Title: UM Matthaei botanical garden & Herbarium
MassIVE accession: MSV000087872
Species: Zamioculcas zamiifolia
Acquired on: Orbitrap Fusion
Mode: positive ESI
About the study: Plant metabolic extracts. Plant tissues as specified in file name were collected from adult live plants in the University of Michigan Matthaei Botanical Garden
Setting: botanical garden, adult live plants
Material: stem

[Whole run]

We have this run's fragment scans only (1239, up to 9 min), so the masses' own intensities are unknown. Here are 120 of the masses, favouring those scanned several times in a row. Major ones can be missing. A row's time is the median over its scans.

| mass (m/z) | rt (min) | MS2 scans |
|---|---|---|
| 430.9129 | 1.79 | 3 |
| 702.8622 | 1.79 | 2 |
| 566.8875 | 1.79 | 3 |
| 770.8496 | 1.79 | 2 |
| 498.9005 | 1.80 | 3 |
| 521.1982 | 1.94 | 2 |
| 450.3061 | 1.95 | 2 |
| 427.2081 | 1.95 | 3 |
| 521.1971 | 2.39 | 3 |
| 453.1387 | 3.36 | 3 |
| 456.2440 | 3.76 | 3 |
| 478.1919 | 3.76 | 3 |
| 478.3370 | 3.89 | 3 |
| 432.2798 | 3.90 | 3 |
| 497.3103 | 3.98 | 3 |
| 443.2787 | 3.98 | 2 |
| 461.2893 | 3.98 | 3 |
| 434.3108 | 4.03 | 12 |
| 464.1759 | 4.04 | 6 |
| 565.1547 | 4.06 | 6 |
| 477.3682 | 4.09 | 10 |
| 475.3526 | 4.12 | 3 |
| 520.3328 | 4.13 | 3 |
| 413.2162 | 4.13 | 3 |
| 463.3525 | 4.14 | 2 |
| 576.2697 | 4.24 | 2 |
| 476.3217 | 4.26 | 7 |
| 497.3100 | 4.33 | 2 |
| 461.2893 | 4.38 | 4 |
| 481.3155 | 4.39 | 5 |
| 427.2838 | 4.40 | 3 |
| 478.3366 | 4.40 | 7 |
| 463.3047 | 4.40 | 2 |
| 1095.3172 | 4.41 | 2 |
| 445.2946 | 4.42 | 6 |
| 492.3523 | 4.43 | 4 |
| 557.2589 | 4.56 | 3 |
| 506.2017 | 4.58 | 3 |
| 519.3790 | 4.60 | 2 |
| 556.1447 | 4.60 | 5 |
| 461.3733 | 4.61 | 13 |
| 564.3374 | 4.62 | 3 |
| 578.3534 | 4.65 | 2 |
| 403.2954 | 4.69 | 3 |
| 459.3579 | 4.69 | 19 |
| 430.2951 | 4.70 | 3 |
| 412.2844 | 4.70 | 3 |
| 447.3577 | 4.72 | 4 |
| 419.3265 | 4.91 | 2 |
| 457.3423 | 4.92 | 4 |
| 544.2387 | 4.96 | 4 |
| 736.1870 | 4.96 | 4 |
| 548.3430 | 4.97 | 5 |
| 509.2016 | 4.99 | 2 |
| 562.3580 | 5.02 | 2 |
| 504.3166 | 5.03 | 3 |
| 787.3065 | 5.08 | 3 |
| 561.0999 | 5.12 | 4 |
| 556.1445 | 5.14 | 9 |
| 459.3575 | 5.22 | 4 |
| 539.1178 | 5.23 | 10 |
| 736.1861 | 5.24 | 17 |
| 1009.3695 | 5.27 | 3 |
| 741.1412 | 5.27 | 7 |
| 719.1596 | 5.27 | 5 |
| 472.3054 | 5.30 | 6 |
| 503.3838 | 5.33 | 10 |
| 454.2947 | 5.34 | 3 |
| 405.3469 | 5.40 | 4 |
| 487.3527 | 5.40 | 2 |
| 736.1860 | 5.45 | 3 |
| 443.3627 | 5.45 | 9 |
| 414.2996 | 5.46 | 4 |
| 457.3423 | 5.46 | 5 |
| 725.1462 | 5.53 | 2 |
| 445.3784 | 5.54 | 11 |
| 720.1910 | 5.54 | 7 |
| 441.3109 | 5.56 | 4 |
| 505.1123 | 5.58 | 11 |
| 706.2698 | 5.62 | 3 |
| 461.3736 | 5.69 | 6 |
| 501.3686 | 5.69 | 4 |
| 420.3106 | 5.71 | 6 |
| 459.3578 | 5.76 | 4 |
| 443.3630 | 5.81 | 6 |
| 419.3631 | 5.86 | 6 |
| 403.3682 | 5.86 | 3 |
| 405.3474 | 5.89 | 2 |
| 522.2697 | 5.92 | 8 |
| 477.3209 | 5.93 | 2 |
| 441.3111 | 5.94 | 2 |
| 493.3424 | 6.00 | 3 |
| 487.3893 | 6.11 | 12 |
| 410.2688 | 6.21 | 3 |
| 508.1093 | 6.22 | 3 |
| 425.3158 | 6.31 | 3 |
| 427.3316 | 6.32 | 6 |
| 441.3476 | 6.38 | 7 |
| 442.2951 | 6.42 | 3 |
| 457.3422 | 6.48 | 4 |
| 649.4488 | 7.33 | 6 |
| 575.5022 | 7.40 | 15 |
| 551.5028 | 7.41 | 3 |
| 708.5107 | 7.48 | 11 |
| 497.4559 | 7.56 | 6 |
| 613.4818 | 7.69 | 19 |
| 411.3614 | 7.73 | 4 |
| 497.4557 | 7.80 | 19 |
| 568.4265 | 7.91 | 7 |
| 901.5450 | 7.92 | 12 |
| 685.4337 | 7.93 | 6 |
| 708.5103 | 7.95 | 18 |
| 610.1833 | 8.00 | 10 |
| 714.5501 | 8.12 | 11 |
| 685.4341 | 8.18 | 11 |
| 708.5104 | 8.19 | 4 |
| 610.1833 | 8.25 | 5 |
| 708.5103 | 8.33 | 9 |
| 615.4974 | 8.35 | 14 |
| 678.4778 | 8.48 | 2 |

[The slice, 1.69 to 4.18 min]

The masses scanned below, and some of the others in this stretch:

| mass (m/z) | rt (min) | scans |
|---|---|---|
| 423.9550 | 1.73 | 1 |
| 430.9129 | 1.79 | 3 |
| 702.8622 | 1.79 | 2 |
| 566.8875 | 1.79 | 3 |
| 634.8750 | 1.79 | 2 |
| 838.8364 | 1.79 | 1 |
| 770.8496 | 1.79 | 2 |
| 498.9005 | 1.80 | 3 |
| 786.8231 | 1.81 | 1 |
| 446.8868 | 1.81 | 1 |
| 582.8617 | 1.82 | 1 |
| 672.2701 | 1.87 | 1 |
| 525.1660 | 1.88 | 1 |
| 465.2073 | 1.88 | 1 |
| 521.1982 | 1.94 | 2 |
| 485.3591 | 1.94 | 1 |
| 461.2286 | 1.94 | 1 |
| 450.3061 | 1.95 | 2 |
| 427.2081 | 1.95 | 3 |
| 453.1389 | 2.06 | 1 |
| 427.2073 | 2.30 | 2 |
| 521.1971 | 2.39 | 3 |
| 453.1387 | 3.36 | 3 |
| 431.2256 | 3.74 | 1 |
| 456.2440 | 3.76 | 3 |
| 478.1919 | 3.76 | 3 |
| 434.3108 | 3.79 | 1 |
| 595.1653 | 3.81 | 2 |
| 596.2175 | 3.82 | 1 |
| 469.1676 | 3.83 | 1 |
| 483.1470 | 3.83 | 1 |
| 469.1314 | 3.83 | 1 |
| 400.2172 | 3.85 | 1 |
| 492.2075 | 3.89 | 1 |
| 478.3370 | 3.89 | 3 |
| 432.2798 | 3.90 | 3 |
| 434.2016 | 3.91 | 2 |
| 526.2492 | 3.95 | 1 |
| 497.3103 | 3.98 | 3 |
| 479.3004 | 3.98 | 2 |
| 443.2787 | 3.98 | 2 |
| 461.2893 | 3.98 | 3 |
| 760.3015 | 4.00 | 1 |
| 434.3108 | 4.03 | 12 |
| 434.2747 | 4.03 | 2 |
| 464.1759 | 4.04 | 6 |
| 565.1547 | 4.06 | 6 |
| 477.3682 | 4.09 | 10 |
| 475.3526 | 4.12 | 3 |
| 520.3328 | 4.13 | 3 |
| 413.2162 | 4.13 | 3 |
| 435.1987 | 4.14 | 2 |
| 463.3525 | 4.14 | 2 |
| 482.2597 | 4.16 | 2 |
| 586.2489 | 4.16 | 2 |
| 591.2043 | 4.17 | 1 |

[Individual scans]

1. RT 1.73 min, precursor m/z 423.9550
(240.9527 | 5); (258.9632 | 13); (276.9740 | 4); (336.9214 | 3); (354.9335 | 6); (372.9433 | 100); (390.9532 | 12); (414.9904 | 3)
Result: Reads as inorganic or metal-containing ion. Estimated probability 0.80.

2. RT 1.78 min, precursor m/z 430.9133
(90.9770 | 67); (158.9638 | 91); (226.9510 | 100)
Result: Reads as salt cluster ion. Estimated probability 0.80.

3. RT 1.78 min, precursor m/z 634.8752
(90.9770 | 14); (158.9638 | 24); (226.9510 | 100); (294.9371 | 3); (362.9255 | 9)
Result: Reads as salt cluster ion. Estimated probability 0.80.

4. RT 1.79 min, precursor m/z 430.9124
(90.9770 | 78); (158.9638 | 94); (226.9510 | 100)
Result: Reads as salt cluster ion. Estimated probability 0.80.

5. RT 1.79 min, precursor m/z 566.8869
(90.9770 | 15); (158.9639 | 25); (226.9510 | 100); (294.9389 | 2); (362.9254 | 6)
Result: Reads as salt cluster ion. Estimated probability 0.80.

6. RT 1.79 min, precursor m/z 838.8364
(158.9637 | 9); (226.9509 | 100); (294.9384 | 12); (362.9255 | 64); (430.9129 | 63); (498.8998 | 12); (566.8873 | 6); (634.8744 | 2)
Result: Reads as salt cluster ion. Estimated probability 0.89.

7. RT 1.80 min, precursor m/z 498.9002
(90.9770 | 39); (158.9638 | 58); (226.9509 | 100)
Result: Reads as salt cluster ion. Estimated probability 0.96.

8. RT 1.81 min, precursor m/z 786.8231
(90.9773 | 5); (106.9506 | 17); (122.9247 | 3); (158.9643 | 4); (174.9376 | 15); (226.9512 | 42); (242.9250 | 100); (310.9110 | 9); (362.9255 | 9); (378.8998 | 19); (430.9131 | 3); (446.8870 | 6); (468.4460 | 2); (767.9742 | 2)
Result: Probably not a sample metabolite as such: salt cluster ion, C11H7O18F6Na9K+. Estimated probability 0.91.

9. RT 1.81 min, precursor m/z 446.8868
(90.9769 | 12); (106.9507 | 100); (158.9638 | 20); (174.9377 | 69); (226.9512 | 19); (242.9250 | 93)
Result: Reads as inorganic or metal-containing ion. Estimated probability 0.80.

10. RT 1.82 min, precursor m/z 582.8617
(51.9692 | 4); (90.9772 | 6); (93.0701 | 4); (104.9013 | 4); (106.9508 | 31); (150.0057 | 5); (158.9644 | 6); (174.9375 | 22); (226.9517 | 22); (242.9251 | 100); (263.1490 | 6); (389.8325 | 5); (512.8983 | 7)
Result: Reads as inorganic or metal-containing ion. Estimated probability 0.80.

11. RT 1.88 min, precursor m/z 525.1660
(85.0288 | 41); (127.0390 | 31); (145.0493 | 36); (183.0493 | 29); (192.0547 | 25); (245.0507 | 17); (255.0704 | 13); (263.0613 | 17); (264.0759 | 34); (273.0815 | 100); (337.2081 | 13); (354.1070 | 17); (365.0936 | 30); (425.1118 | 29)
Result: Low-mass fragments fit 145.0493 C6H9O4+, 127.0390 C6H7O3+, 85.0288 C4H5O2+.

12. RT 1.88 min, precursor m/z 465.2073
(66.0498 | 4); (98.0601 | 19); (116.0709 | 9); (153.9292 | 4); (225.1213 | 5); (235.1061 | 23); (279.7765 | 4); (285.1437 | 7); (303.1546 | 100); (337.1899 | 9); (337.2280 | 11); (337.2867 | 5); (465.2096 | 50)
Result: Tentatively COC1=C(NC(CCC(N)=O)COC2OC(CO)C(O)C(O)C2O)CC(O)(CO)CC1=O or a related isomer (C19H32N2O11, [M+H]+). Estimated probability 0.51.
Peak assignments:
98.0601 C5H8NO+
116.0709 C5H10NO2+
285.1437 C13H21N2O5+
303.1546 C13H23N2O6+
465.2096 precursor
Ranked candidates for C19H32N2O11 [M+H]+:
COC1=C(NC(CCC(N)=O)COC2OC(CO)C(O)C(O)C2O)CC(O)(CO)CC1=O: 38%
COC1=C(NC(CCC(N)=O)COC2C(CO)OC(O)C(O)C2O)CC(O)(CO)CC1=O: 18%
COC1=C(NC(CO)CCC(N)=O)CC(CO)(OC2C(CO)OC(O)C(O)C2O)CC1=O: 3%
other: 41%

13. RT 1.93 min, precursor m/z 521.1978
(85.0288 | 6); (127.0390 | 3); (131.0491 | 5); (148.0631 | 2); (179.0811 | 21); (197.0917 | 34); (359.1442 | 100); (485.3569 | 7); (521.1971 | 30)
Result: Losses from the precursor: C12H20O10 to 197.0917. Low-mass fragments fit 85.0288 C4H5O2+. Candidate ion formulas, none certain: C21H33N2O13+ 0.22.

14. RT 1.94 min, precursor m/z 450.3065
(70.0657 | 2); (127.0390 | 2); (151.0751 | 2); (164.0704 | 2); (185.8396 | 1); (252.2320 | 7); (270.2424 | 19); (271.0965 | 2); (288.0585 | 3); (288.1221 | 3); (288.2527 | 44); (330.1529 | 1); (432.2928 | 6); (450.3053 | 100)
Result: Likely formula C22H43NO8 ([M+H]+, ion C22H44NO8+). Estimated probability 0.88.
Peak assignments:
70.0657 C4H8N+
151.0751 C9H11O2+
164.0704 C9H10NO2+
252.2320 C16H30NO+
270.2424 C16H32NO2+
288.2527 C16H34NO3+
450.3053 precursor

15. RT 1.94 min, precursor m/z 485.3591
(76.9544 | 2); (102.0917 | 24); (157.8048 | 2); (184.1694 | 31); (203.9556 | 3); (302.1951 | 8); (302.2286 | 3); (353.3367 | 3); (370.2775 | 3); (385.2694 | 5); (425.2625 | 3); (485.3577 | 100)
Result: Likely formula C26H48N2O6 ([M+H]+, ion C26H49N2O6+). Estimated probability 0.97.
Peak assignments:
102.0917 C5H12NO+
184.1694 C11H22NO+
302.1951 C15H28NO5+
385.2694 C20H37N2O5+
485.3577 precursor
Ranked candidates for C26H48N2O6 [M+H]+:
CC1(C)CC(OC(=O)CCC(=O)OC2CC(C)(C)N(CCO)C(C)(C)C2)CC(C)(C)N1CCO: 49%
CCON1C(C)(C)CC(OC(=O)CCC(=O)OC2CC(C)(C)N(OCC)C(C)(C)C2)CC1(C)C: 5%
other: 46%

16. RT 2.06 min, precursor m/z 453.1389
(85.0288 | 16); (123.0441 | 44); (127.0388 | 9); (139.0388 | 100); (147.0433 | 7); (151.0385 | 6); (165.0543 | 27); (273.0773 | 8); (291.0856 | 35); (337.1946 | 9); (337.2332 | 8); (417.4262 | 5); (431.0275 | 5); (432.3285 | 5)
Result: Likely formula C21H24O11 ([M+H]+, ion C21H25O11+). Estimated probability 0.96. Likely class: Flavonoids.
Peak assignments:
85.0288 C4H5O2+
123.0441 C7H7O2+
127.0388 C6H7O3+
139.0388 C7H7O3+
147.0433 C9H7O2+
151.0385 C8H7O3+
165.0543 C9H9O3+
291.0856 C15H15O6+
Ranked candidates for C21H24O11 [M+H]+:
Catechin 7-O-glucopyranoside, OCC1OC(Oc2cc(O)c3c(c2)OC(c2ccc(O)c(O)c2)C(O)C3)C(O)C(O)C1O: 50%
Catechin-5-O-glucoside, OCC1OC(Oc2cc(O)cc3c2CC(O)C(c2ccc(O)c(O)c2)O3)C(O)C(O)C1O: 17%
Catechin 4'-O-glucopyranoside, OCC1OC(Oc2ccc(C3Oc4cc(O)cc(O)c4CC3O)cc2O)C(O)C(O)C1O: 7%
Catechin 3'-glucoside, OCC1OC(Oc2cc(C3Oc4cc(O)cc(O)c4CC3O)ccc2O)C(O)C(O)C1O: 5%
other: 21%

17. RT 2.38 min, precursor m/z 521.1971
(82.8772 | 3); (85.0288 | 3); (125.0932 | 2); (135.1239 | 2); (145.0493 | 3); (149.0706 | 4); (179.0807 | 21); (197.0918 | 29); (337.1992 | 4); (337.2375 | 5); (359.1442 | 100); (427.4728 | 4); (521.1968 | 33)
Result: Tentative composition C21H33N2O13+. Another ion of the same compound would help confirm this. Estimated probability 0.54.
Peak assignments:
179.0807 C9H11N2O2+
197.0918 C9H13N2O3+
359.1442 C15H23N2O8+
521.1968 precursor

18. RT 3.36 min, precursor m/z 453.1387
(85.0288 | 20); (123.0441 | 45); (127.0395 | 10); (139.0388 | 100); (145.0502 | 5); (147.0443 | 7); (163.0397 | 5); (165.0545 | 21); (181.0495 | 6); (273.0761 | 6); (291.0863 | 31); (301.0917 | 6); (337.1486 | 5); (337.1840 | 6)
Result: Likely formula C21H24O11 ([M+H]+, ion C21H25O11+). Estimated probability 0.96. Likely class: Flavonoids.
Peak assignments:
85.0288 C4H5O2+
123.0441 C7H7O2+
127.0395 C6H7O3+
139.0388 C7H7O3+
145.0502 C6H9O4+
147.0443 C9H7O2+
163.0397 C9H7O3+
165.0545 C9H9O3+
181.0495 C9H9O4+
273.0761 C15H13O5+
291.0863 C15H15O6+
301.0917 C13H17O8+
Ranked candidates for C21H24O11 [M+H]+:
Catechin 7-O-glucopyranoside, OCC1OC(Oc2cc(O)c3c(c2)OC(c2ccc(O)c(O)c2)C(O)C3)C(O)C(O)C1O: 50%
Catechin-5-O-glucoside, OCC1OC(Oc2cc(O)cc3c2CC(O)C(c2ccc(O)c(O)c2)O3)C(O)C(O)C1O: 17%
Catechin 4'-O-glucopyranoside, OCC1OC(Oc2ccc(C3Oc4cc(O)cc(O)c4CC3O)cc2O)C(O)C(O)C1O: 7%
Catechin 3'-glucoside, OCC1OC(Oc2cc(C3Oc4cc(O)cc(O)c4CC3O)ccc2O)C(O)C(O)C1O: 5%
other: 21%

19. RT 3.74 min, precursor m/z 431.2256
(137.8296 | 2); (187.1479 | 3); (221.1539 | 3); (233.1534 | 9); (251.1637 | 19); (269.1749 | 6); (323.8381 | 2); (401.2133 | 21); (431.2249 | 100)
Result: Losses from the precursor: C6H12O6 to 251.1637. Candidate ion formulas, none certain: C25H35O4S+ 0.17.

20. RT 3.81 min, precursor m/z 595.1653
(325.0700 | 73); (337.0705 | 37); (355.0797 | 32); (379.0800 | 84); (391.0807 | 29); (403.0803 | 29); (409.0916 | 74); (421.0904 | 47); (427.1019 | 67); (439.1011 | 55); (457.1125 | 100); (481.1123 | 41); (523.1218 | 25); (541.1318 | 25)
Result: [M+H]+ of Vicenin 2 (C27H30O15); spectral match. O=c1cc(-c2ccc(O)cc2)oc2c(C3OC(CO)C(O)C(O)C3O)c(O)c(C3OC(CO)C(O)C(O)C3O)c(O)c12.
Peak assignments:
325.0700 C18H13O6+
337.0705 C19H13O6+
427.1019 C22H19O9+
457.1125 C23H21O10+
481.1123 C25H21O10+
523.1218 C27H23O11+

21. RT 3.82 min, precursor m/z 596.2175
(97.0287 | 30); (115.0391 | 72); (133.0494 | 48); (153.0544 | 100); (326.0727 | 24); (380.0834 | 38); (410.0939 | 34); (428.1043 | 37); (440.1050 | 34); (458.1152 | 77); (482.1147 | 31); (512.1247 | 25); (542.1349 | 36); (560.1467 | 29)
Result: Tentative composition C24H38NO16+. Estimated probability 0.89.
Peak assignments:
97.0287 C5H5O2+
115.0391 C5H7O3+
133.0494 C5H9O4+
153.0544 C8H9O3+
410.0939 C14H20NO13+
428.1043 C14H22NO14+
482.1147 C17H24NO15+
512.1247 C18H26NO16+ (C6H12 lost)

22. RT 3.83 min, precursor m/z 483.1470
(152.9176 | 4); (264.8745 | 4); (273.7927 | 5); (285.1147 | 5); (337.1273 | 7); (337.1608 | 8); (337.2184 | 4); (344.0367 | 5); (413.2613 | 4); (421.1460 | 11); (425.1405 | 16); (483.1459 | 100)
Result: Composition C20H28NaO12+; not identified further. This scan alone may not settle the call. Estimated probability 0.97.
Peak assignments:
337.1273 C17H21O7+
344.0367 C13H12O11+•
421.1460 C19H26NaO9+ (CH2O3 lost)
425.1405 C18H26NaO10+ (C2H2O2 lost)
483.1459 precursor
Ranked candidates for C20H28O12 [M+Na]+:
Methyl salicylate O-[rhamnosyl-(1->6)-glucoside], COC(=O)c1ccccc1OC1OC(COC2OC(C)C(O)C(O)C2O)C(O)C(O)C1O: 7%
COc1ccccc1C(=O)OC1OC(COC2OC(C)C(O)C(O)C2O)C(O)C(O)C1O: 6%
COC(=O)c1ccccc1OC1OC(CO)C(O)C(O)C1OC1OC(C)C(O)C(O)C1O: 3%
other: 84%

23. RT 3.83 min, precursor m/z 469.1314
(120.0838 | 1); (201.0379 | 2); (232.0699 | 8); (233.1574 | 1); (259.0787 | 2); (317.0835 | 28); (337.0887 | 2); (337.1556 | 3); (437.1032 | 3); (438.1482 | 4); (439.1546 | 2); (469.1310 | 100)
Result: Likely formula C19H26O12 ([M+Na]+, ion C19H26NaO12+). Estimated probability 0.98.
Peak assignments:
232.0699 C11H13NaO4+•
259.0787 C9H16NaO7+
317.0835 C11H18NaO9+
337.0887 C14H18NaO8+
469.1310 precursor

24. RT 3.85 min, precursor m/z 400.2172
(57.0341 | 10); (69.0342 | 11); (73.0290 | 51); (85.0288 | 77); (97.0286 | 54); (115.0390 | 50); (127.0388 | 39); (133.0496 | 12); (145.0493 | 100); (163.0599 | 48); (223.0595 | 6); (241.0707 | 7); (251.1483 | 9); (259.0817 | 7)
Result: Likely formula C16H30O10 ([M+NH4]+, ion C16H34NO10+). Estimated probability 1.00.
Peak assignments:
57.0341 C3H5O+
69.0342 C4H5O+
73.0290 C3H5O2+
85.0288 C4H5O2+
97.0286 C5H5O2+
115.0390 C5H7O3+
127.0388 C6H7O3+
133.0496 C5H9O4+
145.0493 C6H9O4+
163.0599 C6H11O5+
251.1483 C11H23O6+
Ranked candidates for C16H30O10 [M+NH4]+:
CC(C)CCOC1OC(COC2OCC(O)C(O)C2O)C(O)C(O)C1O: 10%
CCCCCOC1OC(COC2OCC(O)C(O)C2O)C(O)C(O)C1O (in silico): 8%
other: 82%

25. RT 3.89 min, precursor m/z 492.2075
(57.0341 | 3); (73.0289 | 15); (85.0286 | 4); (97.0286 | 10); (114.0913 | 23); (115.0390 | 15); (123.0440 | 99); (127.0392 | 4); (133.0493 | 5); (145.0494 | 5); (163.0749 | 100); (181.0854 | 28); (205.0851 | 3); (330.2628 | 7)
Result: Composition C21H34NO12+; not identified further. Estimated probability 0.99.
Peak assignments:
73.0289 C3H5O2+
85.0286 C4H5O2+
97.0286 C5H5O2+
115.0390 C5H7O3+
123.0440 C7H7O2+
133.0493 C5H9O4+
145.0494 C6H9O4+
163.0749 C10H11O2+
181.0854 C10H13O3+

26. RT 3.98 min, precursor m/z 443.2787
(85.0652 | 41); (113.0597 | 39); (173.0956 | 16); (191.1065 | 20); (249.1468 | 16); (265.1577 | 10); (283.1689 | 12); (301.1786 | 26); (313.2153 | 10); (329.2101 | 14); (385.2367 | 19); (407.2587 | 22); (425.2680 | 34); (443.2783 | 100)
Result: Composition C27H39O5+; not identified further. Estimated probability 1.00. Likely class: Steroids and steroid derivatives.
Peak assignments:
85.0652 C5H9O+
113.0597 C6H9O2+
173.0956 C12H13O+
191.1065 C12H15O2+
265.1577 C19H21O+
283.1689 C19H23O2+
313.2153 C21H29O2+
329.2101 C21H29O3+
385.2367 C24H33O4+ (C3H6O lost)
407.2587 C27H35O3+ (2 H2O lost)
425.2680 C27H37O4+ (H2O lost)
443.2783 precursor

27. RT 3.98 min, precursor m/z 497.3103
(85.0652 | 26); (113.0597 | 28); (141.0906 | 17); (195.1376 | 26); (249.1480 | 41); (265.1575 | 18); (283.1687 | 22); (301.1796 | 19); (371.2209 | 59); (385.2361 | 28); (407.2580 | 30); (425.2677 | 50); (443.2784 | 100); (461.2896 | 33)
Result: Composition C27H45O8+; not identified further. Estimated probability 1.00. Likely class: Steroids and steroid derivatives.
Peak assignments:
85.0652 C5H9O+
113.0597 C6H9O2+
141.0906 C8H13O2+
195.1376 C12H19O2+
249.1480 C15H21O3+
385.2361 C24H33O4+
407.2580 C27H35O3+
425.2677 C27H37O4+
443.2784 C27H39O5+ (3 H2O lost)
461.2896 C27H41O6+ (2 H2O lost)

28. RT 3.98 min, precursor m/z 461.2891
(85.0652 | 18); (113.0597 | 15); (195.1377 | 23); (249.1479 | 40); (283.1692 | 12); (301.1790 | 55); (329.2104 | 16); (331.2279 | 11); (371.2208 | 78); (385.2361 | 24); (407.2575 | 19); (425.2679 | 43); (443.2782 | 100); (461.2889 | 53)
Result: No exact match. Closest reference: Ecdysterone, CC(C)(O)CCC(O)C(C)(O)C1CCC2(O)C3=CC(=O)C4CC(O)C(O)CC4(C)C3CCC12C ([M+H-2H2O]+ 445.2949), shifted by +15.9949 (+O). Ion formula C27H41O6+. The scaffold is a hypothesis.
Peak assignments:
85.0652 C5H9O+
113.0597 C6H9O2+
195.1377 C12H19O2+
249.1479 C15H21O3+
283.1692 C19H23O2+
301.1790 C19H25O3+
329.2104 C21H29O3+
371.2208 C23H31O4+ (C4H10O2 lost)
407.2575 C27H35O3+ (3 H2O lost)
425.2679 C27H37O4+ (2 H2O lost)
443.2782 C27H39O5+ (H2O lost)
461.2889 precursor

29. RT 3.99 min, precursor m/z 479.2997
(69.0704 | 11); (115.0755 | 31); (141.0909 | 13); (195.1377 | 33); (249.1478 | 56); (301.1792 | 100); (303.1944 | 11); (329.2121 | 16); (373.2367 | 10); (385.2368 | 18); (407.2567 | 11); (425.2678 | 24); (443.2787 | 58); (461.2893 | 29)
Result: Level 3: related to the [M+H-H2O]+ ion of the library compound, CC(CC(O)C(C)(O)C1CCC2(O)C3=CC(=O)C4CC(O)C(O)CC4(C)C3CCC12C)C(C)(O)CO, with -CH2 (-14.0157 Da). Ion formula C27H43O7+. Treat the relationship as a lead only.
Peak assignments:
69.0704 C5H9+
115.0755 C6H11O2+
141.0909 C8H13O2+
301.1792 C19H25O3+
303.1944 C19H27O3+
385.2368 C24H33O4+
407.2567 C27H35O3+
425.2678 C27H37O4+ (3 H2O lost)
443.2787 C27H39O5+ (2 H2O lost)
461.2893 C27H41O6+ (H2O lost)

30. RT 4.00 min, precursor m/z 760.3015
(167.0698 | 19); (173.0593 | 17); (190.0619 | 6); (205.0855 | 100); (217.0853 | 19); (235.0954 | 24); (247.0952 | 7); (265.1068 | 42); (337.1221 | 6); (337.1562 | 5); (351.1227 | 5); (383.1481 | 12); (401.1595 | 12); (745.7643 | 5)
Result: Level 2: Eleutheroside E | C34H46O18 | [M+NH4]+ | COc1cc(C2OCC3C(c4cc(OC)c(OC5OC(CO)C(O)C(O)C5O)c(OC)c4)OCC23)cc(OC)c1OC1OC(CO)C(O)C(O)C1O Stereochemistry is not determined. (Lignans, neolignans and related compounds > Lignan glycosides).
Peak assignments:
167.0698 C9H11O3+
173.0593 C11H9O2+
205.0855 C12H13O3+
217.0853 C13H13O3+
235.0954 C13H15O4+
265.1068 C14H17O5+
351.1227 C21H19O5+
383.1481 C22H23O6+
401.1595 C22H25O7+

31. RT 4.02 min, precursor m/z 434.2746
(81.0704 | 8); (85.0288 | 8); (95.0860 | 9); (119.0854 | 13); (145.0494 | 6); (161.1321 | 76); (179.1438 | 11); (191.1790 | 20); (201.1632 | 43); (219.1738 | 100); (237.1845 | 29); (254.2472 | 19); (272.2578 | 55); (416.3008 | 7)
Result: Composition C21H40NO8+; not identified further. Estimated probability 0.97. Likely class: Prenol lipids.
Peak assignments:
81.0704 C6H9+
85.0288 C4H5O2+
95.0860 C7H11+
119.0854 C9H11+
145.0494 C6H9O4+
161.1321 C12H17+
179.1438 C12H19O+
191.1790 C14H23+
201.1632 C15H21+
219.1738 C15H23O+
237.1845 C15H25O2+
254.2472 C16H32NO+
272.2578 C16H34NO2+

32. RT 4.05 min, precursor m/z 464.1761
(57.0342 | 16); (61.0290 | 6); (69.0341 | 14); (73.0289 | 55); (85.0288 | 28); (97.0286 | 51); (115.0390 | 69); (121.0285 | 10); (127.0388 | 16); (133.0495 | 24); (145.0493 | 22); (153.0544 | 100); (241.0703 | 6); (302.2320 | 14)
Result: Putatively Gaultherin (C19H26O12, [M+NH4]+): COC(=O)c1ccccc1OC1OC(COC2OCC(O)C(O)C2O)C(O)C(O)C1O No standard was run, so an isomer is possible. (Organooxygen compounds).
Peak assignments:
57.0342 C3H5O+
61.0290 C2H5O2+
69.0341 C4H5O+
73.0289 C3H5O2+
85.0288 C4H5O2+
97.0286 C5H5O2+
115.0390 C5H7O3+
121.0285 C7H5O2+
127.0388 C6H7O3+
133.0495 C5H9O4+
145.0493 C6H9O4+
153.0544 C8H9O3+
241.0703 C11H13O6+

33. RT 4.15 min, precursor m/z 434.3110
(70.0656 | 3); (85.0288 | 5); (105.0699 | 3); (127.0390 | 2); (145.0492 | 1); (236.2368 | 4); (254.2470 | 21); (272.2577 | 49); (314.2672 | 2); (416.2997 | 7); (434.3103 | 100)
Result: Likely formula C22H43NO7 ([M+H]+, ion C22H44NO7+). Estimated probability 0.86.
Peak assignments:
70.0656 C4H8N+
85.0288 C4H5O2+
105.0699 C8H9+
127.0390 C6H7O3+
236.2368 C16H30N+
254.2470 C16H32NO+
272.2577 C16H34NO2+
416.2997 C22H42NO6+ (H2O lost)
434.3103 precursor

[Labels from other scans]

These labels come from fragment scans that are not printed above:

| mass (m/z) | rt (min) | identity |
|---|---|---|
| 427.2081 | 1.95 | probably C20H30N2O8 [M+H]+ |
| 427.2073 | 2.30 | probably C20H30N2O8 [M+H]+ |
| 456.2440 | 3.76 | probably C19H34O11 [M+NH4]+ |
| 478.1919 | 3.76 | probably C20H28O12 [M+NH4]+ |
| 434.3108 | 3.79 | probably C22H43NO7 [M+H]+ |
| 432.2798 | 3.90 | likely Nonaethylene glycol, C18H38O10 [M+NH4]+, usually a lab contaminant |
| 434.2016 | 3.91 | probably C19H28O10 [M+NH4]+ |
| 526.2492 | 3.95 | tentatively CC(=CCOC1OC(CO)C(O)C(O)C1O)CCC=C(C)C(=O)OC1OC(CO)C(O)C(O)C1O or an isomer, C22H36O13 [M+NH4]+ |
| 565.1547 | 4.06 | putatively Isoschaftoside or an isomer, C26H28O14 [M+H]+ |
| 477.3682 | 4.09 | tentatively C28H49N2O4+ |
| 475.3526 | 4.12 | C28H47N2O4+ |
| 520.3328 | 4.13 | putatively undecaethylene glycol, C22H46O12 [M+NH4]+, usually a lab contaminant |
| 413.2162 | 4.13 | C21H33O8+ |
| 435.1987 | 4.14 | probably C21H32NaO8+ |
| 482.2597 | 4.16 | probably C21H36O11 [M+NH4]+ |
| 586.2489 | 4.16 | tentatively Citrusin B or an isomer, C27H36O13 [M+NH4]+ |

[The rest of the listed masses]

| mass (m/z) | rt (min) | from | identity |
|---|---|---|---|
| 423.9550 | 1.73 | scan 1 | probably an inorganic or metal-containing ion |
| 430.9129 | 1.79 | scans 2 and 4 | probably a salt cluster ion |
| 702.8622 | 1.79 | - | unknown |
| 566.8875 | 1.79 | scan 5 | probably a salt cluster ion |
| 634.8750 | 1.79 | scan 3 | probably a salt cluster ion |
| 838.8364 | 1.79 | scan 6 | probably a salt cluster ion |
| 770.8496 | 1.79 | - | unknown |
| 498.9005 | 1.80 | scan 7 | probably a salt cluster ion |
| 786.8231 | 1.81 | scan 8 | probably a salt cluster ion |
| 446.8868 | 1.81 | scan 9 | probably an inorganic or metal-containing ion |
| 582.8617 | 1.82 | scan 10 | probably an inorganic or metal-containing ion |
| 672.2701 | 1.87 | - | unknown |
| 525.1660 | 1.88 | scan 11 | unknown |
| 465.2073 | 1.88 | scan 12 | tentatively COC1=C(NC(CCC(N)=O)COC2OC(CO)C(O)C(O)C2O)CC(O)(CO)CC1=O or an isomer, C19H32N2O11 [M+H]+ |
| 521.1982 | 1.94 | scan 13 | unknown |
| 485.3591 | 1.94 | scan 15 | probably C26H48N2O6 [M+H]+ |
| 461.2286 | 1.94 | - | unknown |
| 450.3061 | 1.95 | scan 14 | probably C22H43NO8 [M+H]+ |
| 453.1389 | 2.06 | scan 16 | probably C21H24O11 [M+H]+ |
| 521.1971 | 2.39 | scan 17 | tentatively C21H33N2O13+ |
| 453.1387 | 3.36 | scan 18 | probably C21H24O11 [M+H]+ |
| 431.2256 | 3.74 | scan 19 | unknown |
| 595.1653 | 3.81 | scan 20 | putatively Vicenin 2, C27H30O15 [M+H]+ |
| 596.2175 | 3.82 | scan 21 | tentatively C24H38NO16+ |
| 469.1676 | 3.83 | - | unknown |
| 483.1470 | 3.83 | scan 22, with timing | probably [M+Na]+ of the molecule that gives 478.1919 (C20H28O12) |
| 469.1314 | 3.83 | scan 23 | probably C19H26O12 [M+Na]+ |
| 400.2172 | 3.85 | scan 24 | probably C16H30O10 [M+NH4]+ |
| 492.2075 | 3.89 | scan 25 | C21H34NO12+ |
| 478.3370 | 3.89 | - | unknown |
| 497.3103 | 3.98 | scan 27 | C27H45O8+ |
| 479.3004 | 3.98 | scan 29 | C27H43O7+ |
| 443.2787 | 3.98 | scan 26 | C27H39O5+ |
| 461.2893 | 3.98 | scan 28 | C27H41O6+ |
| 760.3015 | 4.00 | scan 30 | putatively Eleutheroside E or an isomer, C34H46O18 [M+NH4]+ |
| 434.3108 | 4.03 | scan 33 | probably C22H43NO7 [M+H]+ |
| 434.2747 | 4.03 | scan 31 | C21H40NO8+ |
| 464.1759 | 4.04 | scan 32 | putatively Gaultherin or an isomer, C19H26O12 [M+NH4]+ |
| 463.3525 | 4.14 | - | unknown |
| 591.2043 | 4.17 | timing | probably [M+Na]+ of the molecule that gives 586.2489 (tentatively Citrusin B or an isomer) |

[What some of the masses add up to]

- At 3.76 min, 2 masses probably come from one molecule, C20H28O12: 478.1919 [M+NH4]+ and 483.1470 [M+Na]+.
- At 4.16 min, 2 masses probably come from one molecule, tentatively Citrusin B or an isomer (C27H36O13): 586.2489 [M+NH4]+ and 591.2043 [M+Na]+.